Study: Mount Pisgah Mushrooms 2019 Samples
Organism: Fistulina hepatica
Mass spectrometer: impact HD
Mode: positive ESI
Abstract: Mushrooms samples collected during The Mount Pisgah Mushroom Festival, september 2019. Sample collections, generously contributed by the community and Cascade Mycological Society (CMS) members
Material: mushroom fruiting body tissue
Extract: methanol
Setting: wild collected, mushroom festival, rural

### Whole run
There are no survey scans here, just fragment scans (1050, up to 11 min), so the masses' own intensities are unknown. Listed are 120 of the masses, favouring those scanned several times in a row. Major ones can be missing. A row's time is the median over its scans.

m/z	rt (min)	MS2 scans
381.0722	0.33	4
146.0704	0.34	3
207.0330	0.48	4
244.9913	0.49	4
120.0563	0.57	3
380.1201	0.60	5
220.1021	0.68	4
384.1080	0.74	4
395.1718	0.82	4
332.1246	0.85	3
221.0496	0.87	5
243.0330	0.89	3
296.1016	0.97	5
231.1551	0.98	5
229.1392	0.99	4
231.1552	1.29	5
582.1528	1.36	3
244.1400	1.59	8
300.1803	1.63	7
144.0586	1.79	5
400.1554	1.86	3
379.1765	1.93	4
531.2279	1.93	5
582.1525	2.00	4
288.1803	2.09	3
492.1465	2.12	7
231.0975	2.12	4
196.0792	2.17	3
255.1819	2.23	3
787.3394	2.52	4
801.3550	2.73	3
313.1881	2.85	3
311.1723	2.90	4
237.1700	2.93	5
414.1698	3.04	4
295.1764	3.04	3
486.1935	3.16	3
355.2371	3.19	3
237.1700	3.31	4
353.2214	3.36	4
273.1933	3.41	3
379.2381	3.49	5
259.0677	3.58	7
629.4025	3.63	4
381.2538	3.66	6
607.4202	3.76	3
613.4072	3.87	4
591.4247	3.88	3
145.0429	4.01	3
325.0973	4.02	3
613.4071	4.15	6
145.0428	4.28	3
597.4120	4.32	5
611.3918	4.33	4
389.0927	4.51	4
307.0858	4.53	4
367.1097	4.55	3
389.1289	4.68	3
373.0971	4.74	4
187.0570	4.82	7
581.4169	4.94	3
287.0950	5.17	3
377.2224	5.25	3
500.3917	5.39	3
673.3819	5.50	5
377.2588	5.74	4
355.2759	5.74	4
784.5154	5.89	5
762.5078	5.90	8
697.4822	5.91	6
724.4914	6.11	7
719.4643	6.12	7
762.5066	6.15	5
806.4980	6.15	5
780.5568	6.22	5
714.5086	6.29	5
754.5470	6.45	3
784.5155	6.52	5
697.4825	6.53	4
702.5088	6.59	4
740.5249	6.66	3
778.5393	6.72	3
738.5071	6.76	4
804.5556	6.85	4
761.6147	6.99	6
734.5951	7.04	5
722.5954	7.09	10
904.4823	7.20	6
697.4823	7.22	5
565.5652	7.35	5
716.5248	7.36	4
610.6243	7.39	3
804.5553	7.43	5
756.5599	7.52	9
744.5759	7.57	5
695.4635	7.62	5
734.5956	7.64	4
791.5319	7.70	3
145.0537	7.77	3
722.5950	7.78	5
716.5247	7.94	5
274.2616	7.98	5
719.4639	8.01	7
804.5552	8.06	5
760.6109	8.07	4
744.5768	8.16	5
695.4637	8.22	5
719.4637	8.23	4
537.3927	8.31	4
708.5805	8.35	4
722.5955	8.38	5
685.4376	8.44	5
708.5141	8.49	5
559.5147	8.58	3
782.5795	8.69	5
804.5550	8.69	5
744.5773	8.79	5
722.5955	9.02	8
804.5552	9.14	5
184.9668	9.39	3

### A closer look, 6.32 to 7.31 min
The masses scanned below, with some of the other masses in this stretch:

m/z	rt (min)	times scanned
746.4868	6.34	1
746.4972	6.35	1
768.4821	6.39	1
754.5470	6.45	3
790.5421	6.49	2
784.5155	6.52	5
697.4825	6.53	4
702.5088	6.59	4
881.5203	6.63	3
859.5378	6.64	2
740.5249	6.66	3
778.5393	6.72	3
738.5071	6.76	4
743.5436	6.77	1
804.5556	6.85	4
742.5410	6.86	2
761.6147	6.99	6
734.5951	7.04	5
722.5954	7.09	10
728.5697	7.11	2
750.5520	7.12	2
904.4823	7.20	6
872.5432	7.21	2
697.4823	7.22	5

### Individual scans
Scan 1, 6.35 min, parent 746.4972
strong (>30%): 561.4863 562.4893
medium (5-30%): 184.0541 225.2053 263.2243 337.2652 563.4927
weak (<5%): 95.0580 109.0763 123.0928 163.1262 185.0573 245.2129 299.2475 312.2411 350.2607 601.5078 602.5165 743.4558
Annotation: PS 33:2, C39H72NO10P, [M+H]+; phosphatidylserine by its class-specific fragments.
Peak formulas, by exact mass:
602.5165 C38H68NO4+
561.4863 C36H65O4+

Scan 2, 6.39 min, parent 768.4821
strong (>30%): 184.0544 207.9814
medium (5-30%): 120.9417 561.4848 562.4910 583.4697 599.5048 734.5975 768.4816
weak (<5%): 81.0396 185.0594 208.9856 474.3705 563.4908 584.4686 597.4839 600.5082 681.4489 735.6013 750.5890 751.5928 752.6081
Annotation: Appears at about the same time as scan 1, and the two masses fit one molecule, C39H72NO10P, as [M+H]+ there and [M+Na]+ here. The ion is then C39H72NNaO10P+.

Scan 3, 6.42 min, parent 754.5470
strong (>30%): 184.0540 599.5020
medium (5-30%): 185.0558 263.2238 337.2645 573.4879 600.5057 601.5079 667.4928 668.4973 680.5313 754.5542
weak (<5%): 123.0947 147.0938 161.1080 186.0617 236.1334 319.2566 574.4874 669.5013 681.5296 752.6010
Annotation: Best ion formula, uncertain: C40H77NNaO10+. This ion alone may not settle the call.

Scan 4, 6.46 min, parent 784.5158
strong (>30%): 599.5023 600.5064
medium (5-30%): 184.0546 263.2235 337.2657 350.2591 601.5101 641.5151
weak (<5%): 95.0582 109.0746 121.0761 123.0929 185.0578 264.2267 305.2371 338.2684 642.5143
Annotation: Probably PS 34:1, C40H76NO10P, as [M+Na]+. This ion alone may not settle the call. (p = 0.75)

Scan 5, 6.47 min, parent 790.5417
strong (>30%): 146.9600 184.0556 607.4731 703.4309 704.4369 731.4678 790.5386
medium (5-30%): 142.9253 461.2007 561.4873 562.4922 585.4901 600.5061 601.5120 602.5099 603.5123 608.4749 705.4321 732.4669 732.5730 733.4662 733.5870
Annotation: Best ion formula, uncertain: C43H77NNaO10+. This ion alone may not settle the call.

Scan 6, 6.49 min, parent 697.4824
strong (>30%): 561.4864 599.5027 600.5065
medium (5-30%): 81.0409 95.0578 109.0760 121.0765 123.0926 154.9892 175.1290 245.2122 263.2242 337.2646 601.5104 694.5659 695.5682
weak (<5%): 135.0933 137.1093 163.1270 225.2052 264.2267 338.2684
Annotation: Likely formula C39H69O8P ([M+H]+, ion C39H70O8P+). (p = 0.90). Likely class: Glycerophospholipids.
Peak formulas, by exact mass:
599.5027 C39H67O4+ loss of H3PO4
561.4864 C36H65O4+
245.2122 C14H29O3+
154.9892 C6H4O3P+

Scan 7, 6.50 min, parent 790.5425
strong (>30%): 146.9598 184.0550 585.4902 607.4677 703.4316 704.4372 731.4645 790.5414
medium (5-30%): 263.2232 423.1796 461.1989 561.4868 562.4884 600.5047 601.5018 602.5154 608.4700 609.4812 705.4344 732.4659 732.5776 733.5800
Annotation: Best ion formula, uncertain: C43H77NNaO10+. This ion alone may not settle the call.

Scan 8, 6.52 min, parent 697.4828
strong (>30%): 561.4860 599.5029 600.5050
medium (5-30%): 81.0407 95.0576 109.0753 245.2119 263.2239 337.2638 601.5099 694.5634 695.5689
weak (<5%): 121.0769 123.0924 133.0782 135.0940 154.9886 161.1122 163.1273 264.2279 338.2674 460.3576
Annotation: Likely formula C39H69O8P ([M+H]+, ion C39H70O8P+). (p = 0.90). Likely class: Glycerophospholipids.
Peak formulas, by exact mass:
599.5029 C39H67O4+ loss of H3PO4
561.4860 C36H65O4+
245.2119 C14H29O3+
154.9886 C6H4O3P+

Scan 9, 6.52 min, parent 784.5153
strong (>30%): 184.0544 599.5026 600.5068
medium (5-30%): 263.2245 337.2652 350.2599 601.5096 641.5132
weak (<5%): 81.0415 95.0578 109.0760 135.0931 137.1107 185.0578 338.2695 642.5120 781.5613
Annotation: phosphatidylserine; PS 36:4; C42H74NO10P; [M+H]+. Only the total of carbons and double bonds is known.
Peak formulas, by exact mass:
641.5132 C41H69O5+
599.5026 C39H67O4+

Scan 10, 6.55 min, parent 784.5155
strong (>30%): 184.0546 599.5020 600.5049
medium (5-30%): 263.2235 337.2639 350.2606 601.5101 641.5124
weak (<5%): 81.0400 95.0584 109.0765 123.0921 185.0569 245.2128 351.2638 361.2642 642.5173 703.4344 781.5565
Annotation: A weak lead: PS 34:1, C40H76NO10P, [M+Na]+. This ion alone may not settle the call. (p = 0.61).
Peak formulas, by exact mass:
263.2235 C17H29NO+•

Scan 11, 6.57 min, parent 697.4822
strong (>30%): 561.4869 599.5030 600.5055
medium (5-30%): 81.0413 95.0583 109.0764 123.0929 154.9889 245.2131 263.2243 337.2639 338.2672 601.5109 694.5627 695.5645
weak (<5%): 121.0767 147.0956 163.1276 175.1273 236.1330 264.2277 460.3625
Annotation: Likely formula C39H69O8P ([M+H]+, ion C39H70O8P+). (p = 0.90). Likely class: Glycerophospholipids.
Peak formulas, by exact mass:
599.5030 C39H67O4+ loss of H3PO4
561.4869 C36H65O4+
154.9889 C6H4O3P+

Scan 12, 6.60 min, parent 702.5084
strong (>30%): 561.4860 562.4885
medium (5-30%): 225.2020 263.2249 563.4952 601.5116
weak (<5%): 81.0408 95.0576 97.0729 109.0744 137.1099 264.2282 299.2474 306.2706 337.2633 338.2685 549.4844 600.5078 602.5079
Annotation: PE 33:2, C38H72NO8P, [M+H]+; phosphatidylethanolamine by its class-specific fragments. Only the total of carbons and double bonds is known.
Peak formulas, by exact mass:
561.4860 C36H65O4+

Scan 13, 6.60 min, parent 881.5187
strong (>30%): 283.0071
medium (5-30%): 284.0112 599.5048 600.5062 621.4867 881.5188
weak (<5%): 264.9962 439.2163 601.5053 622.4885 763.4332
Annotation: A weak lead: PI 36:4, C45H79O13P, [M+Na]+. This ion alone may not settle the call. (p = 0.64).
Peak formulas, by exact mass:
881.5188 C45H79NaO13P+ (precursor)
599.5048 C39H67O4+

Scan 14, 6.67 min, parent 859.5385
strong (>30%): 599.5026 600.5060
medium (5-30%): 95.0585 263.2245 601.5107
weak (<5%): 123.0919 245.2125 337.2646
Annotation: Appears at about the same time as scan 13, and the two masses fit one molecule, C45H79O13P, as [M+Na]+ there and [M+H]+ here. That would make the ion C45H80O13P+.
Peak formulas, by exact mass:
599.5026 C39H67O4+

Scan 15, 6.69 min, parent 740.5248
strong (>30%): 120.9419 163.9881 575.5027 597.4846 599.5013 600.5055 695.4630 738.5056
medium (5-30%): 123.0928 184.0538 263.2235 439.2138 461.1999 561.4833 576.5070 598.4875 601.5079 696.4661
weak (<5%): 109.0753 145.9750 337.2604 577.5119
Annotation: Lipid: PE 36:4 (C41H74NO8P, [M+H]+).
Peak formulas, by exact mass:
695.4630 C39H68O8P+ loss of C2H7N
599.5013 C39H67O4+
575.5027 C37H67O4+
263.2235 C17H29NO+•

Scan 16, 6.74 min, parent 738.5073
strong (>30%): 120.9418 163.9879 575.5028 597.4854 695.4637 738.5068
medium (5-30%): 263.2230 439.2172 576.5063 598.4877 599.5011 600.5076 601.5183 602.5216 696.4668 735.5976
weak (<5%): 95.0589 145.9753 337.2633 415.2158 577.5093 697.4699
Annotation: Best ion formula, uncertain: C41H73NO8P+. This ion alone may not settle the call.

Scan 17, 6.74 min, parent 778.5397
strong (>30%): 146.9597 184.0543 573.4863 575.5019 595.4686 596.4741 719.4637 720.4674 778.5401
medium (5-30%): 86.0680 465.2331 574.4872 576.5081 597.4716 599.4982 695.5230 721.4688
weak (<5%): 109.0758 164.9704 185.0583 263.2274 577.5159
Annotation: Neutral losses: C3H9N to 719.4637. By mass alone: 109.0758 C6H9N2+.

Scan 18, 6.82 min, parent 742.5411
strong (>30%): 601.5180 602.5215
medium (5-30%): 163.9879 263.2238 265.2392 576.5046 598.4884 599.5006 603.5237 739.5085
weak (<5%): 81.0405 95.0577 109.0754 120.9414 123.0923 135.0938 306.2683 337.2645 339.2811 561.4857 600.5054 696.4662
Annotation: Level 3: PE 36:3 | C41H76NO8P | [M+H]+. Only the total of carbons and double bonds is known.
Peak formulas, by exact mass:
601.5180 C39H69O4+
599.5006 C39H67O4+

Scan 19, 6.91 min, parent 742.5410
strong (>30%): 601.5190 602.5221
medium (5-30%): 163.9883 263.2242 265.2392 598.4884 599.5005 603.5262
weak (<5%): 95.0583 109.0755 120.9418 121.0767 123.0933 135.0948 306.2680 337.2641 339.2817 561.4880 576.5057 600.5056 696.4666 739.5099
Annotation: phosphatidylethanolamine; PE 36:3; C41H76NO8P; [M+H]+.
Peak formulas, by exact mass:
601.5190 C39H69O4+
599.5005 C39H67O4+
561.4880 C36H65O4+

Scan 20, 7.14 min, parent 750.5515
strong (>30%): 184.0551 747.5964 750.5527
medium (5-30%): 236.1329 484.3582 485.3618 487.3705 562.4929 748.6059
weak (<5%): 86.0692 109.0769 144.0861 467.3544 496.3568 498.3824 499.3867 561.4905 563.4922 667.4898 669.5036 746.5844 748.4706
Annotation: Best ion formula, uncertain: C43H76NO9+. A better scan would help confirm this.

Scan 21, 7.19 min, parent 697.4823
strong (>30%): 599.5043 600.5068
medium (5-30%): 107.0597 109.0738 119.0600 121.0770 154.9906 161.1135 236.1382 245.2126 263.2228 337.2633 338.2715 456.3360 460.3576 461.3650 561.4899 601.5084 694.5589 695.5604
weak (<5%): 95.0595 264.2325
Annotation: Likely formula C39H69O8P ([M+H]+, ion C39H70O8P+). (p = 0.90). Likely class: Glycerophospholipids.
Peak formulas, by exact mass:
599.5043 C39H67O4+ loss of H3PO4
561.4899 C36H65O4+
461.3650 C29H49O4+
263.2228 C14H31O4+

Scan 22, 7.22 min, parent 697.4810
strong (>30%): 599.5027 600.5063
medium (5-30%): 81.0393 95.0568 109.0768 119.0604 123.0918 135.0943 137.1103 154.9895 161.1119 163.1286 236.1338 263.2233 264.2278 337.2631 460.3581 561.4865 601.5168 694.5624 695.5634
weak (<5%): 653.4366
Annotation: Likely formula C39H69O8P ([M+H]+, ion C39H70O8P+).

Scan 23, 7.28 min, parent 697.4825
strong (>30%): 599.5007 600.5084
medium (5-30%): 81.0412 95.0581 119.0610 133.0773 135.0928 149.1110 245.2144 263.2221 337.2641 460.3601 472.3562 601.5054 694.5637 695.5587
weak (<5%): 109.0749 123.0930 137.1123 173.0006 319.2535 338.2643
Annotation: Likely formula C39H69O8P ([M+H]+, ion C39H70O8P+). (p = 0.89). Likely class: Glycerophospholipids.
Peak formulas, by exact mass:
600.5084 C39H68O4+•
599.5007 C39H67O4+ loss of H3PO4
263.2221 C14H31O4+
173.0006 C6H6O4P+

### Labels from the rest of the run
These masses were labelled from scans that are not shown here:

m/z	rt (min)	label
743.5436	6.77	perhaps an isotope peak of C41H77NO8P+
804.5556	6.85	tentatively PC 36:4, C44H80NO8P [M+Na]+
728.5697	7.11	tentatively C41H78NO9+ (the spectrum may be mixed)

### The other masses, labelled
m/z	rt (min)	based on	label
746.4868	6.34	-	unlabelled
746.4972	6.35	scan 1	PS 33:2, C39H72NO10P [M+H]+
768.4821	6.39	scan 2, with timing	probably [M+Na]+ of the molecule that gives 746.4972 (PS 33:2)
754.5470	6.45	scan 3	tentatively C40H77NNaO10+
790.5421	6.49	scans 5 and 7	tentatively C43H77NNaO10+
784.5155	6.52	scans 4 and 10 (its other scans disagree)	likely PS 34:1, C40H76NO10P [M+Na]+
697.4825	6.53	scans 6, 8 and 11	probably C39H69O8P [M+H]+
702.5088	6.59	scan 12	PE 33:2, C38H72NO8P [M+H]+
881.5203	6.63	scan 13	tentatively PI 36:4, C45H79O13P [M+Na]+
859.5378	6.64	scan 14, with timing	probably [M+H]+ of the molecule that gives 881.5203 (tentatively PI 36:4)
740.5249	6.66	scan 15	PE 36:4, C41H74NO8P [M+H]+
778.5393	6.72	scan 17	unlabelled
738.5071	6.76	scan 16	tentatively C41H73NO8P+
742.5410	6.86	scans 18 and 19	PE 36:3, C41H76NO8P [M+H]+
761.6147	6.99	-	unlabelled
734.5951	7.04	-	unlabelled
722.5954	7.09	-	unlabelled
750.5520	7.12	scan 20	tentatively C43H76NO9+
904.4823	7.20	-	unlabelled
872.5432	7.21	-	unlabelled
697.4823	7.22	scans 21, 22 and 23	probably C39H69O8P [M+H]+

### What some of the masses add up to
- At 6.35 min, 2 masses probably come from one molecule, PS 33:2 (C39H72NO10P): 746.4972 [M+H]+ and 768.4821 [M+Na]+.
- At 6.63 min, 2 masses probably come from one molecule, tentatively PI 36:4 (C45H79O13P): 881.5203 [M+Na]+ and 859.5378 [M+H]+.